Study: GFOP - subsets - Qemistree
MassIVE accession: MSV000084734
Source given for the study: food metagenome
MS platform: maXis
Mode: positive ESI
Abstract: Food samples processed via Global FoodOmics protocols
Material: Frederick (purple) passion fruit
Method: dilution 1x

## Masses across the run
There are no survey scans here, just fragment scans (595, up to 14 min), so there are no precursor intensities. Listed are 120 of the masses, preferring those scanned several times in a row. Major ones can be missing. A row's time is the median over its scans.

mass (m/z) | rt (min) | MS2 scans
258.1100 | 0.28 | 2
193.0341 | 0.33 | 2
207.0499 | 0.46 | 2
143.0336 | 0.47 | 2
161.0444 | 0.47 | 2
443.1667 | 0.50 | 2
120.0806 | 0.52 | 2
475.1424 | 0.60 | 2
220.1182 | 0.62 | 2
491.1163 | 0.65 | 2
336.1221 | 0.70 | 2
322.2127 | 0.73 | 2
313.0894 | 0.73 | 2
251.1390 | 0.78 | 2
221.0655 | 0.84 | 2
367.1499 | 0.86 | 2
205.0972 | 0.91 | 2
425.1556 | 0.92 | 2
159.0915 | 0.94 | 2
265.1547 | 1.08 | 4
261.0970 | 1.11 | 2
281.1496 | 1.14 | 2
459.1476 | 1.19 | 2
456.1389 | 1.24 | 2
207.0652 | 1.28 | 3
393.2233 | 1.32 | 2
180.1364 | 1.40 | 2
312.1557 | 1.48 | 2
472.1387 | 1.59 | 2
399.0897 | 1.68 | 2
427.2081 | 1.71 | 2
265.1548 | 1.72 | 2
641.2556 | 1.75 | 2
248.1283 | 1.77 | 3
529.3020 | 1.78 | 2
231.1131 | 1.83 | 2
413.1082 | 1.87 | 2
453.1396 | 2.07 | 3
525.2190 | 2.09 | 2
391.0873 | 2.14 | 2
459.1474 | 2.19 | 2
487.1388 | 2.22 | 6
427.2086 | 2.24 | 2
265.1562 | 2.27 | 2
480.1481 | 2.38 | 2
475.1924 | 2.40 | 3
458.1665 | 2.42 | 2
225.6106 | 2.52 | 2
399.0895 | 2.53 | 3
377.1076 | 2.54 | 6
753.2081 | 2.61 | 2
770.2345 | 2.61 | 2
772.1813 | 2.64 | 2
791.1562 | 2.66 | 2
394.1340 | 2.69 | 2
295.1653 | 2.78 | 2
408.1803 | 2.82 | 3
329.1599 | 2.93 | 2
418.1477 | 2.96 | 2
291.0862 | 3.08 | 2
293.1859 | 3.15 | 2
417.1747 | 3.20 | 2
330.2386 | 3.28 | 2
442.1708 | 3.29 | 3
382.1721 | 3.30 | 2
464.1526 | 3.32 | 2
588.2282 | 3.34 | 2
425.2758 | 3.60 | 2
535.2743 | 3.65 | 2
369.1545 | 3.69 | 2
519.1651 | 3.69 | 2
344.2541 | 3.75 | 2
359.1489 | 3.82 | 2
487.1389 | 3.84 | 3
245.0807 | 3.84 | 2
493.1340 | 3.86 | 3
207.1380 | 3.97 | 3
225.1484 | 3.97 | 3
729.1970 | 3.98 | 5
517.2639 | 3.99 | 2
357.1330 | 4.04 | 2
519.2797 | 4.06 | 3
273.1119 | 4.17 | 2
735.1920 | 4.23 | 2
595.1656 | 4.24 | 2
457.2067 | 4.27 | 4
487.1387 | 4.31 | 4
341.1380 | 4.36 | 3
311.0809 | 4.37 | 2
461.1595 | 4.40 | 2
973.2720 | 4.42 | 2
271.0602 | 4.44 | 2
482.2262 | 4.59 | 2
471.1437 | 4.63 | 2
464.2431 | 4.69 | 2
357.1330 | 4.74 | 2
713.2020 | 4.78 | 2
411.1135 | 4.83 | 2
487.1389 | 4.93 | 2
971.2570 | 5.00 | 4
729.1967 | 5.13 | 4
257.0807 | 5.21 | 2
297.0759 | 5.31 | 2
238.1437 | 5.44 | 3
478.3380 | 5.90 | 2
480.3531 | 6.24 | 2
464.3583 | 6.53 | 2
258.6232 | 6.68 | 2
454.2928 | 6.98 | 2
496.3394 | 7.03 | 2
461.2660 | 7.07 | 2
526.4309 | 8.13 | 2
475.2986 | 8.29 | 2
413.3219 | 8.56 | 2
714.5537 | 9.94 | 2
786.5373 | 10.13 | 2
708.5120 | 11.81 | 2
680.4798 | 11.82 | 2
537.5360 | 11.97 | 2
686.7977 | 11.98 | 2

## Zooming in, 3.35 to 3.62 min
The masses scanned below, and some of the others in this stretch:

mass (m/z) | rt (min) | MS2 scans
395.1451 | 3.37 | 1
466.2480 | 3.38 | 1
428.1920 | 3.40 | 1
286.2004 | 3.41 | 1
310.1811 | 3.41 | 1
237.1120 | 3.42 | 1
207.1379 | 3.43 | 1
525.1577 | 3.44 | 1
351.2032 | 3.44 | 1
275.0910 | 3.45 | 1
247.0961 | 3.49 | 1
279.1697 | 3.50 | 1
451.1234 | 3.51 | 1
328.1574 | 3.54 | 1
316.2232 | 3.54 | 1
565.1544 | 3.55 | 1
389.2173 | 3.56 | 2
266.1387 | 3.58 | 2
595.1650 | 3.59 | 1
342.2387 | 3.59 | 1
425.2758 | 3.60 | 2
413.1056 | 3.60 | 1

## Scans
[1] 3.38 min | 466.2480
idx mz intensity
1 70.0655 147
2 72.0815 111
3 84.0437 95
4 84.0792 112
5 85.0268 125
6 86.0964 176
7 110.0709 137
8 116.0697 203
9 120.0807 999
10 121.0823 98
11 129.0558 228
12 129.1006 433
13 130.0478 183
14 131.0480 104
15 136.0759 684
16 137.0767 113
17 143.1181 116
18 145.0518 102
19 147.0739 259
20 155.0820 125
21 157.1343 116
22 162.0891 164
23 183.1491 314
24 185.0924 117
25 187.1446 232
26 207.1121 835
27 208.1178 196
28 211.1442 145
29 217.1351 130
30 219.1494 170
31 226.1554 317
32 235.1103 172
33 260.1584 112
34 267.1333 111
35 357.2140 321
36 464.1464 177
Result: By mass alone: 143.1181 C7H15N2O+, 136.0759 C8H10NO+, 120.0807 C8H10N+, 110.0709 C5H8N3+, 86.0964 C5H12N+, 70.0655 C4H8N+. Possible markers: 136.0759 (tyrosine immonium), 120.0807 (phenylalanine immonium), 86.0964 (leucine or isoleucine immonium).

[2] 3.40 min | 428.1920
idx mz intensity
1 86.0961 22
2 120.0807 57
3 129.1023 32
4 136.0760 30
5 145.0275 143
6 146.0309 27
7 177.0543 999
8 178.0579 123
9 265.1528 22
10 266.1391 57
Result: Ion formula C20H30NO9+; adduct and structure open. Confidence 0.94.
Peak assignments: m/z 266.1391 C14H20NO4+; m/z 177.0543 C10H9O3+; m/z 145.0275 C9H5O2+; m/z 120.0807 C8H10N+

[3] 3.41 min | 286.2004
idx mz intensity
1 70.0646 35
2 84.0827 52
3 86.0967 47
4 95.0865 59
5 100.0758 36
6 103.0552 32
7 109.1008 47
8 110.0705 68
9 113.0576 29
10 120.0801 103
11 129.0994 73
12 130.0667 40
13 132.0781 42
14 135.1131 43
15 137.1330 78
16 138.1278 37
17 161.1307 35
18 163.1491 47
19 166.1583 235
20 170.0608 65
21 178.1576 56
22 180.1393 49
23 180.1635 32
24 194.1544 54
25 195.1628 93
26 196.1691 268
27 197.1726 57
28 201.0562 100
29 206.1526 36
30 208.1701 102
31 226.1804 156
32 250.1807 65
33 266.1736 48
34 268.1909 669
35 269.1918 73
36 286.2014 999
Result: Ion formula C15H28NO4+; adduct and structure open. Confidence 0.98.
Peak assignments: m/z 286.2014 precursor; m/z 268.1909 C15H26NO3+; m/z 250.1807 C15H24NO2+; m/z 226.1804 C13H24NO2+; m/z 208.1701 C13H22NO+; m/z 196.1691 C12H22NO+; m/z 194.1544 C12H20NO+; m/z 166.1583 C11H20N+; m/z 138.1278 C9H16N+; m/z 137.1330 C10H17+; m/z 120.0801 C8H10N+; m/z 109.1008 C8H13+; m/z 100.0758 C5H10NO+; m/z 86.0967 C5H12N+; m/z 70.0646 C4H8N+

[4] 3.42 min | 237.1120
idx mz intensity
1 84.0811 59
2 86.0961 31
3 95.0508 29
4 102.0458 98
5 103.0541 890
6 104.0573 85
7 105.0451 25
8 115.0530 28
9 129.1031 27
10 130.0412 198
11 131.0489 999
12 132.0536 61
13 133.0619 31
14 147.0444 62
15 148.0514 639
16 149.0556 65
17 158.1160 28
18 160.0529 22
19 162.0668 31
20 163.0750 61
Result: Ion formula C13H17O4+; adduct and structure open. Confidence 1.00.
Peak assignments: m/z 163.0750 C10H11O2+; m/z 148.0514 C9H8O2+•; m/z 147.0444 C9H7O2+; m/z 131.0489 C9H7O+; m/z 130.0412 C9H6O+•; m/z 103.0541 C8H7+

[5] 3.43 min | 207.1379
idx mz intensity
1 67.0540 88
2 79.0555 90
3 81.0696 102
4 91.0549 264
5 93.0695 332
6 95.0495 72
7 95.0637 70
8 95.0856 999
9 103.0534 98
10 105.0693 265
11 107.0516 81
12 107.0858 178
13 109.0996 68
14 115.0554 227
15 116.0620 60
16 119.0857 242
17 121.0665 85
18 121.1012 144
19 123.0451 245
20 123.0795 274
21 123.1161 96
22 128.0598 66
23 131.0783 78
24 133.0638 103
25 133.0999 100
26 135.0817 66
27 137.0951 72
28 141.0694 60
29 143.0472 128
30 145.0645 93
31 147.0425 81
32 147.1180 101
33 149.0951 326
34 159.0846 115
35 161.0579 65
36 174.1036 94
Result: Ion C13H19O2+, likely [M+H]+ of C13H18O2; structure open. Confidence 0.78.
Peak assignments: m/z 149.0951 C10H13O+; m/z 145.0645 C10H9O+; m/z 141.0694 C11H9+; m/z 137.0951 C9H13O+; m/z 133.0638 C9H9O+; m/z 123.1161 C9H15+; m/z 123.0795 C8H11O+; m/z 121.1012 C9H13+; m/z 119.0857 C9H11+; m/z 107.0858 C8H11+; m/z 105.0693 C8H9+; m/z 103.0534 C8H7+; m/z 95.0856 C7H11+; m/z 95.0495 C6H7O+; m/z 93.0695 C7H9+; m/z 91.0549 C7H7+; m/z 81.0696 C6H9+; m/z 67.0540 C5H7+
Chance of each structure for C13H18O2 [M+H]+: 4-Oxo-b-ionone, CC(=O)C=CC1=C(C)C(=O)CCC1(C)C (0.06); 3,5,5-trimethyl-4-[(E)-3-oxobut-1-enyl]cyclohex-3-en-1-one, CC(=O)C=CC1=C(C)CC(=O)CC1(C)C (0.04); something else (0.90)

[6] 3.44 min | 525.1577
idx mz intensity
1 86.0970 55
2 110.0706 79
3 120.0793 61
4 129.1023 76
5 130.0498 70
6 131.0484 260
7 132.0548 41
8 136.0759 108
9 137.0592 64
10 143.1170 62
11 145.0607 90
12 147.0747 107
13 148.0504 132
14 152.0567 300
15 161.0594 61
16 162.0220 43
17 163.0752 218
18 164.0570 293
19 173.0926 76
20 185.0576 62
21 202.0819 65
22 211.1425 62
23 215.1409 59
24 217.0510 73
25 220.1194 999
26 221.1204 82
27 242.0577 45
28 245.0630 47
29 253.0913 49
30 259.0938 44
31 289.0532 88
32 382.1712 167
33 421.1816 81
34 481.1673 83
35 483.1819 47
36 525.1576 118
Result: Tentative composition C22H30NaO13+. This ion alone may not settle the call. Some main peaks are unassigned, so the spectrum may be mixed.

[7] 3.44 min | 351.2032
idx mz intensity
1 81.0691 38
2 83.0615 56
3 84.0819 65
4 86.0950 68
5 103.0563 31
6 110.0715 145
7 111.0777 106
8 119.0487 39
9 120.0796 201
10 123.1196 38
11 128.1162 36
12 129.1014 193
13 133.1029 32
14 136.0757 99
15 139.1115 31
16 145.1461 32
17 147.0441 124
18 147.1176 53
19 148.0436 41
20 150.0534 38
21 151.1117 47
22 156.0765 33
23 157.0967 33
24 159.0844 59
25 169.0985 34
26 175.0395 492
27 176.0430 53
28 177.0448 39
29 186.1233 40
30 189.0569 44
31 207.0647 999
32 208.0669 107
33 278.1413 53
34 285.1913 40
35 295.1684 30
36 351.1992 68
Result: Ion C17H27N4O4+, likely [M+H]+ of C17H26N4O4; structure open. Confidence 0.77. Likely class: Cinnamic acids and derivatives. A better scan would help confirm this.
Peak assignments: m/z 351.1992 precursor; m/z 207.0647 C11H11O4+; m/z 175.0395 C10H7O3+; m/z 151.1117 C10H15O+; m/z 147.1176 C11H15+; m/z 147.0441 C9H7O2+; m/z 136.0757 C8H10NO+; m/z 129.1014 C6H13N2O+; m/z 110.0715 C5H8N3+

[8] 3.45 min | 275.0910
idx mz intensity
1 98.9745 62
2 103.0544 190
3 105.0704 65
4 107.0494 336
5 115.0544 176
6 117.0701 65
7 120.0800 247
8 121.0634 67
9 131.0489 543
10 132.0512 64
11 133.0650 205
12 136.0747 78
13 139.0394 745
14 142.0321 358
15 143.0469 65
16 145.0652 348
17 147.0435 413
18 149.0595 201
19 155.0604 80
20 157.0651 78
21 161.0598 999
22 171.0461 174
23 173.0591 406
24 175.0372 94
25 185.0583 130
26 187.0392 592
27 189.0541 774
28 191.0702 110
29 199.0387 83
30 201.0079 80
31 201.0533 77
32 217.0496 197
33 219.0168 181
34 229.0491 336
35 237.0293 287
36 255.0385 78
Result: Precursor loses C2H6O to 229.0491. By mass alone: 155.0604 C10H7N2+, 117.0701 C9H9+, 115.0544 C9H7+, 107.0494 C7H7O+, 103.0544 C8H7+.

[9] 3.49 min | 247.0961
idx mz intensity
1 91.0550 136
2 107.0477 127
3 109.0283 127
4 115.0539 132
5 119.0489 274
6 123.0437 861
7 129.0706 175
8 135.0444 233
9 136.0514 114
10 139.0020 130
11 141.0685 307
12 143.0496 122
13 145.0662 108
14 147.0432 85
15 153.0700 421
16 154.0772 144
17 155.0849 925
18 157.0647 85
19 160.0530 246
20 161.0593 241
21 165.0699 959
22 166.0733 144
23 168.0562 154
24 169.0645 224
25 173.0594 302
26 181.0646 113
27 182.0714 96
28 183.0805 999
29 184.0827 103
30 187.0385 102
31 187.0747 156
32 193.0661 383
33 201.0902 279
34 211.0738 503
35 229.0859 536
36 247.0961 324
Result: Ion C14H15O4+, likely [M+H]+ of C14H14O4; structure open. Confidence 0.91.
Peak assignments: m/z 247.0961 precursor; m/z 229.0859 C14H13O3+; m/z 201.0902 C13H13O2+; m/z 187.0747 C12H11O2+; m/z 187.0385 C11H7O3+; m/z 183.0805 C13H11O+; m/z 181.0646 C13H9O+; m/z 173.0594 C11H9O2+; m/z 169.0645 C12H9O+; m/z 168.0562 C12H8O+•; m/z 165.0699 C13H9+; m/z 161.0593 C10H9O2+; m/z 157.0647 C11H9O+; m/z 155.0849 C12H11+; m/z 154.0772 C12H10+•; m/z 153.0700 C12H9+; m/z 147.0432 C9H7O2+; m/z 143.0496 C10H7O+; m/z 136.0514 C8H8O2+•; m/z 135.0444 C8H7O2+; m/z 129.0706 C10H9+; m/z 123.0437 C7H7O2+; m/z 119.0489 C8H7O+; m/z 115.0539 C9H7+; m/z 109.0283 C6H5O2+; m/z 91.0550 C7H7+

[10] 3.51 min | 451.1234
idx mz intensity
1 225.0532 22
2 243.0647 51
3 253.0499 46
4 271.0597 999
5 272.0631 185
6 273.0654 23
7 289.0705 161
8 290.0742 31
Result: Ion C21H23O11+, likely [M+H]+ of C21H22O11; structure open. Confidence 0.96.
Peak assignments: m/z 289.0705 C15H13O6+; m/z 271.0597 C15H11O5+; m/z 253.0499 C15H9O4+; m/z 243.0647 C14H11O4+

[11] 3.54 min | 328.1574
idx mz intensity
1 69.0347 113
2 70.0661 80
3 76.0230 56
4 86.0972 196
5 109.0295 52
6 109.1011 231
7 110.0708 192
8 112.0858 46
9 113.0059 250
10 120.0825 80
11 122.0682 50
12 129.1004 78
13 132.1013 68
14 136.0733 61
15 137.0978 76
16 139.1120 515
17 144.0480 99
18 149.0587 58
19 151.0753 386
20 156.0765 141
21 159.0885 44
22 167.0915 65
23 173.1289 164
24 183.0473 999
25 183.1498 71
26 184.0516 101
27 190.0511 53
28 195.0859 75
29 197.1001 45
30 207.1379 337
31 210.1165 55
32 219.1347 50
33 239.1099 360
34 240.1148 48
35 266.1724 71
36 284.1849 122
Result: Tentative composition C16H26NO4S+. Confidence 0.54.
Peak assignments: m/z 284.1849 C15H26NO4+; m/z 239.1099 C13H19O2S+; m/z 210.1165 C8H20NO3S+; m/z 207.1379 C13H19O2+; m/z 197.1001 C11H17OS+; m/z 183.0473 C9H11O2S+; m/z 151.0753 C9H11O2+; m/z 149.0587 C9H9O2+; m/z 144.0480 C6H10NOS+; m/z 139.1120 C9H15O+; m/z 132.1013 C6H14NO2+; m/z 113.0059 C5H5OS+; m/z 109.1011 C8H13+; m/z 86.0972 C5H12N+

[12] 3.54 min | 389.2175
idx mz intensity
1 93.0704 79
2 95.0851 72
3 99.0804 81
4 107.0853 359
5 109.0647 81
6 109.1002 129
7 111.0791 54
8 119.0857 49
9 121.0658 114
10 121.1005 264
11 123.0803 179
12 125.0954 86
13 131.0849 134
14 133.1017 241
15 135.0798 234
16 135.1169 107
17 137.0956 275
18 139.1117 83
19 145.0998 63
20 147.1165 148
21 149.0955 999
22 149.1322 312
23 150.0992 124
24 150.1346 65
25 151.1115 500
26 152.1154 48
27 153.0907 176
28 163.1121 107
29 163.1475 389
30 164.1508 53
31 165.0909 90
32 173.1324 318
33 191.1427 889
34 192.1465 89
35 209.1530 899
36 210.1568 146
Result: Ion C19H33O8+, likely [M+H]+ of C19H32O8; structure open. Confidence 0.96. Likely class: Fatty Acyls.
Peak assignments: m/z 209.1530 C13H21O2+; m/z 191.1427 C13H19O+; m/z 173.1324 C13H17+; m/z 165.0909 C10H13O2+; m/z 163.1475 C12H19+; m/z 163.1121 C11H15O+; m/z 153.0907 C9H13O2+; m/z 151.1115 C10H15O+; m/z 149.1322 C11H17+; m/z 149.0955 C10H13O+; m/z 147.1165 C11H15+; m/z 139.1117 C9H15O+; m/z 137.0956 C9H13O+; m/z 135.1169 C10H15+; m/z 135.0798 C9H11O+; m/z 133.1017 C10H13+; m/z 131.0849 C10H11+; m/z 125.0954 C8H13O+; m/z 123.0803 C8H11O+; m/z 121.1005 C9H13+; m/z 119.0857 C9H11+; m/z 109.1002 C8H13+; m/z 109.0647 C7H9O+; m/z 107.0853 C8H11+; m/z 99.0804 C6H11O+; m/z 95.0851 C7H11+; m/z 93.0704 C7H9+

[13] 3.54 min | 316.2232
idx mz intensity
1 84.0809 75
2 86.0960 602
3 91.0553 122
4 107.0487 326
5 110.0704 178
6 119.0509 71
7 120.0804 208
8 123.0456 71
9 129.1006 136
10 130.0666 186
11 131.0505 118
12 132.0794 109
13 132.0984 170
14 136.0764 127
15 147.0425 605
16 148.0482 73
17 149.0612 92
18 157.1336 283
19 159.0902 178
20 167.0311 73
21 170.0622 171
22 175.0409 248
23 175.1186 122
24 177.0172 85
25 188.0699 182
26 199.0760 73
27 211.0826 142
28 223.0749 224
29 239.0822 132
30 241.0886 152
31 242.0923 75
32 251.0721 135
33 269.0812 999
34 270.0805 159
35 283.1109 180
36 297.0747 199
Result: Tentative composition C15H30N3O4+. A better scan would help confirm this.

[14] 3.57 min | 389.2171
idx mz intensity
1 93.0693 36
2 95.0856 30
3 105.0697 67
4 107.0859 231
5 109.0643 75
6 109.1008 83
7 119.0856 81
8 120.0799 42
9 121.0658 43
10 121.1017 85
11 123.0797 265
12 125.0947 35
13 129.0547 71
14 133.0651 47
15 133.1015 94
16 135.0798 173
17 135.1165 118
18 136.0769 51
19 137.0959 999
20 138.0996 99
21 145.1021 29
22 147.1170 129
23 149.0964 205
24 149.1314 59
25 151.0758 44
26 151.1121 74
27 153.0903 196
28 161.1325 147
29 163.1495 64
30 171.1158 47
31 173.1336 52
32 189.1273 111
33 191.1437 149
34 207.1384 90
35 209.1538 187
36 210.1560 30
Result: Ion C19H33O8+, likely [M+H]+ of C19H32O8; structure open. Confidence 0.95.
Peak assignments: m/z 209.1538 C13H21O2+; m/z 207.1384 C13H19O2+; m/z 191.1437 C13H19O+; m/z 189.1273 C13H17O+; m/z 171.1158 C13H15+; m/z 161.1325 C12H17+; m/z 153.0903 C9H13O2+; m/z 151.1121 C10H15O+; m/z 151.0758 C9H11O2+; m/z 149.1314 C11H17+; m/z 149.0964 C10H13O+; m/z 147.1170 C11H15+; m/z 137.0959 C9H13O+; m/z 135.1165 C10H15+; m/z 135.0798 C9H11O+; m/z 133.1015 C10H13+; m/z 133.0651 C9H9O+; m/z 129.0547 C6H9O3+; m/z 123.0797 C8H11O+; m/z 121.1017 C9H13+; m/z 119.0856 C9H11+; m/z 109.1008 C8H13+; m/z 109.0643 C7H9O+; m/z 107.0859 C8H11+; m/z 105.0697 C8H9+

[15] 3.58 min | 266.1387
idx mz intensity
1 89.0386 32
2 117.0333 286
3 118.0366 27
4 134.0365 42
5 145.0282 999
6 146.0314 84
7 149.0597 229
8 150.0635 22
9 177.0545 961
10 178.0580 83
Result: Ion formula C14H20NO4+; adduct and structure open. Confidence 1.00.
Peak assignments: m/z 177.0545 C10H9O3+; m/z 149.0597 C9H9O2+; m/z 145.0282 C9H5O2+; m/z 117.0333 C8H5O+

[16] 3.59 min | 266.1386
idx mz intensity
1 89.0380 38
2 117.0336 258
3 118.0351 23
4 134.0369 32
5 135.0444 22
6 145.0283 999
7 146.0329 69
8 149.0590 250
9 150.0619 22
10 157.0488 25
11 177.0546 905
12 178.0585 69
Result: Ion formula C14H20NO4+; adduct and structure open. Confidence 1.00. Likely class: Cinnamic acids and derivatives.
Peak assignments: m/z 177.0546 C10H9O3+; m/z 149.0590 C9H9O2+; m/z 145.0283 C9H5O2+; m/z 117.0336 C8H5O+

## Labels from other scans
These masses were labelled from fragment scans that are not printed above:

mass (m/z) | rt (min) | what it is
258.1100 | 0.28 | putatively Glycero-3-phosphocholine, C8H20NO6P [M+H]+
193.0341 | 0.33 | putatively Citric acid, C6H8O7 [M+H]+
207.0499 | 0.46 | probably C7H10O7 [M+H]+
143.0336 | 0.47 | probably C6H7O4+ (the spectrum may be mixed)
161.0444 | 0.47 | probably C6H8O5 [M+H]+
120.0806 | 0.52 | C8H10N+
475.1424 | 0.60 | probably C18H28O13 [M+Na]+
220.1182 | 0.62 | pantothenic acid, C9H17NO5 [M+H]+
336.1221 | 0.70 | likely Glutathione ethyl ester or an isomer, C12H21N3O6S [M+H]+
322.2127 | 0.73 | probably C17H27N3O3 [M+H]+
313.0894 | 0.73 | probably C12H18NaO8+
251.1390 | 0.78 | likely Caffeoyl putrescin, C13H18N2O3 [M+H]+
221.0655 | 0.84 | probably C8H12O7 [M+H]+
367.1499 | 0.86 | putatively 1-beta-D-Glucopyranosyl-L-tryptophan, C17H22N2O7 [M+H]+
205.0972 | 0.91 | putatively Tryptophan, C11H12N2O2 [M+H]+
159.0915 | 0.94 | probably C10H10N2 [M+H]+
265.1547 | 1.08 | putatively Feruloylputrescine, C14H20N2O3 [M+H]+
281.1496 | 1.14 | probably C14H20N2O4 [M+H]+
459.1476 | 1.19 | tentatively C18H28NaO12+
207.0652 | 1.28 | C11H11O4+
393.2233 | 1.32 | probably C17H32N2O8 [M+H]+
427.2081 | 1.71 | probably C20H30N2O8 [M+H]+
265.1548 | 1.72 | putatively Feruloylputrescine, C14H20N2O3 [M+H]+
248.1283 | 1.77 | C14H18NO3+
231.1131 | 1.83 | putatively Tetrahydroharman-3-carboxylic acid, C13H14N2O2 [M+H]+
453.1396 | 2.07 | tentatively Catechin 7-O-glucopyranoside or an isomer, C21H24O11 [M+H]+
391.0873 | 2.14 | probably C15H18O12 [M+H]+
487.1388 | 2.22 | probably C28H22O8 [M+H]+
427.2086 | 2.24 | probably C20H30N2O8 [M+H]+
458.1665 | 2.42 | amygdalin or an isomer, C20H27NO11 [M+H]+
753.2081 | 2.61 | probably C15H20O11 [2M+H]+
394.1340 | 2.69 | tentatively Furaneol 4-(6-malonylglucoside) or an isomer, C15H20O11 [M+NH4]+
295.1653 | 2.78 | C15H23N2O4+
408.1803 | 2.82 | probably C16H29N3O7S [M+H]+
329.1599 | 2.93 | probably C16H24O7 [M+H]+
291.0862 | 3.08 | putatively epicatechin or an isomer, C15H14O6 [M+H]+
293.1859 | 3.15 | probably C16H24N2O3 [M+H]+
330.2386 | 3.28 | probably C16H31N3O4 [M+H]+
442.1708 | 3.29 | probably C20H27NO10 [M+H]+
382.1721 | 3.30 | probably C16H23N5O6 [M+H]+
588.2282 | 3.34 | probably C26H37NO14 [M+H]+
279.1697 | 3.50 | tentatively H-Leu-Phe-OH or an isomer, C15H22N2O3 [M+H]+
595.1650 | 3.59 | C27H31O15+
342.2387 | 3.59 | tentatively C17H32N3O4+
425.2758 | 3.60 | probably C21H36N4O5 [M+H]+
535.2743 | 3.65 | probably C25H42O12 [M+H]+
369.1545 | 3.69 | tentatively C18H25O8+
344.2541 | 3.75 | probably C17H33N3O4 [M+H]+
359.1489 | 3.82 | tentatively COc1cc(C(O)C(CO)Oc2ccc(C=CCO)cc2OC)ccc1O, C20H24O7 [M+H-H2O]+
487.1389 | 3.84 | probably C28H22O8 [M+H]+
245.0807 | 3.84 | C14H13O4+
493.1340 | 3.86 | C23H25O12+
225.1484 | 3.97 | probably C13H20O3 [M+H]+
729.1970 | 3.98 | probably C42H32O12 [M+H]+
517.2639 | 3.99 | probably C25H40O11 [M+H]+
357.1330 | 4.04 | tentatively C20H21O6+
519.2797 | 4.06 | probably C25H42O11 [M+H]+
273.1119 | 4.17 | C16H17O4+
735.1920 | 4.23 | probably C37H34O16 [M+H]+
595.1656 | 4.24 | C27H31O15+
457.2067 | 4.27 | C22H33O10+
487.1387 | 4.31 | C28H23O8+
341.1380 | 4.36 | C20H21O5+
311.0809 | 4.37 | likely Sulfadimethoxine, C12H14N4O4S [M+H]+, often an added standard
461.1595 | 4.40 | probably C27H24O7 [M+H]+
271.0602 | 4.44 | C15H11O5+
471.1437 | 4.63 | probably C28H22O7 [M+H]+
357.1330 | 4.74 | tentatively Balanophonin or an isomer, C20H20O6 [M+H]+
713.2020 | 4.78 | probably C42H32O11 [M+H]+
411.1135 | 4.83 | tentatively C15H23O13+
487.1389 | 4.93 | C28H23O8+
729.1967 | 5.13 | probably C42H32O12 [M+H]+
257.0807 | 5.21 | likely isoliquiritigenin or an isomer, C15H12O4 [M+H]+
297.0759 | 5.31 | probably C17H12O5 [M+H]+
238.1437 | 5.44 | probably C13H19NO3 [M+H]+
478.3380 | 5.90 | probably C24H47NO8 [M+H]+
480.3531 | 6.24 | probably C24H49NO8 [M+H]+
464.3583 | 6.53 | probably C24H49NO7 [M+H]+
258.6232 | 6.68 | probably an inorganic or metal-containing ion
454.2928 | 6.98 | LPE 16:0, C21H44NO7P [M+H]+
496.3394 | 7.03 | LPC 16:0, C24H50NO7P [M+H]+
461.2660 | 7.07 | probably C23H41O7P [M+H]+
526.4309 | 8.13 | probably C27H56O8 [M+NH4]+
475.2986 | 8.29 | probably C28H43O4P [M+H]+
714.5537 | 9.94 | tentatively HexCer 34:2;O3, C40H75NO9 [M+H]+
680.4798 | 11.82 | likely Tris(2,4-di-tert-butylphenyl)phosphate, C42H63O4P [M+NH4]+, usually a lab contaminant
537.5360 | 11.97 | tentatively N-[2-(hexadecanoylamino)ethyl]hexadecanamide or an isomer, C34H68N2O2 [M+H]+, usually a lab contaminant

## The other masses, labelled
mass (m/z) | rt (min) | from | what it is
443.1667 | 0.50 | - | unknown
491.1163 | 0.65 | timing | probably [M+K]+ of the molecule that gives 475.1424 (C18H28O13)
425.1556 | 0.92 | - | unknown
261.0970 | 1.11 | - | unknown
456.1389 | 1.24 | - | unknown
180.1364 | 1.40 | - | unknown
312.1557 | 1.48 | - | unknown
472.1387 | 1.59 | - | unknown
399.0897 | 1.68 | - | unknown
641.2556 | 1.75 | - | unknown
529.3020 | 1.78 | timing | probably [2M+H]+ of the molecule that gives 265.1548 (putatively Feruloylputrescine)
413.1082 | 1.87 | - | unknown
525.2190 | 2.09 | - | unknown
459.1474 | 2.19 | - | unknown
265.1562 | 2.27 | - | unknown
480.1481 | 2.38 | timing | probably [M+Na]+ of the molecule that gives 458.1665 (amygdalin or an isomer)
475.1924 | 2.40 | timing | probably [M+NH4]+ of the molecule that gives 458.1665 (amygdalin or an isomer)
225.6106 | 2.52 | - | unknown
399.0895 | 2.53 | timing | probably [M+Na]+ of the molecule that gives 753.2081 (C15H20O11)
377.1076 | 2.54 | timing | probably [M+H]+ of the molecule that gives 753.2081 (C15H20O11)
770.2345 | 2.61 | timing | probably [2M+NH4]+ of the molecule that gives 394.1340 (tentatively Furaneol 4-(6-malonylglucoside) or an isomer)
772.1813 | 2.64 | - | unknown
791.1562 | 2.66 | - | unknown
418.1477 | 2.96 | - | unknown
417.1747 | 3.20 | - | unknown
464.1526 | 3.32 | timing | probably [M+Na]+ of the molecule that gives 442.1708 (C20H27NO10)
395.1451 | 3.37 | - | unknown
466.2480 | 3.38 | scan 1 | unknown
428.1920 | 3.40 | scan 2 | C20H30NO9+
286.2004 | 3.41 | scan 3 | C15H28NO4+
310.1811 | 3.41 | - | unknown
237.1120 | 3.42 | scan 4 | C13H17O4+
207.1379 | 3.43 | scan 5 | probably C13H18O2 [M+H]+
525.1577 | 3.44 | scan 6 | tentatively C22H30NaO13+ (the spectrum may be mixed)
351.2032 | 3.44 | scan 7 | probably C17H26N4O4 [M+H]+
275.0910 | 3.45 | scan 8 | unknown
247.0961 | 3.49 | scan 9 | probably C14H14O4 [M+H]+
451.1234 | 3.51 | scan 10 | probably C21H22O11 [M+H]+
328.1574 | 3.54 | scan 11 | tentatively C16H26NO4S+
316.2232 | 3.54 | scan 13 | tentatively C15H30N3O4+
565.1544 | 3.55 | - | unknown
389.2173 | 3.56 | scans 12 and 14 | probably C19H32O8 [M+H]+
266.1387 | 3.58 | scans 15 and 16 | C14H20NO4+
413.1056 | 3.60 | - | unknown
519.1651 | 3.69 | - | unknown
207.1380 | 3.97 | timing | probably [M+H-H2O]+ of the molecule that gives 225.1484 (C13H20O3)
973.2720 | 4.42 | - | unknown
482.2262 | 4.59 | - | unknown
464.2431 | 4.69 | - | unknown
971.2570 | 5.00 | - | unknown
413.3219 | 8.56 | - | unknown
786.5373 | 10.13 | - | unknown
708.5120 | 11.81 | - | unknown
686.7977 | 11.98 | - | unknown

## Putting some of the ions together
- At 0.60 min, 2 masses probably come from one molecule, C18H28O13: 475.1424 [M+Na]+ and 491.1163 [M+K]+.
- At 1.72 min, 2 masses probably come from one molecule, putatively Feruloylputrescine (C14H20N2O3): 265.1548 [M+H]+ and 529.3020 [2M+H]+.
- At 2.42 min, 3 masses probably come from one molecule, amygdalin or an isomer (C20H27NO11): 458.1665 [M+H]+, 480.1481 [M+Na]+ and 475.1924 [M+NH4]+.
- At 2.61 min, 3 masses probably come from one molecule, C15H20O11: 753.2081 [2M+H]+, 377.1076 [M+H]+ and 399.0895 [M+Na]+.
- At 2.69 min, 2 masses probably come from one molecule, tentatively Furaneol 4-(6-malonylglucoside) or an isomer (C15H20O11): 394.1340 [M+NH4]+ and 770.2345 [2M+NH4]+.
- At 3.29 min, 2 masses probably come from one molecule, C20H27NO10: 442.1708 [M+H]+ and 464.1526 [M+Na]+.
- At 3.97 min, 2 masses probably come from one molecule, C13H20O3: 225.1484 [M+H]+ and 207.1380 [M+H-H2O]+.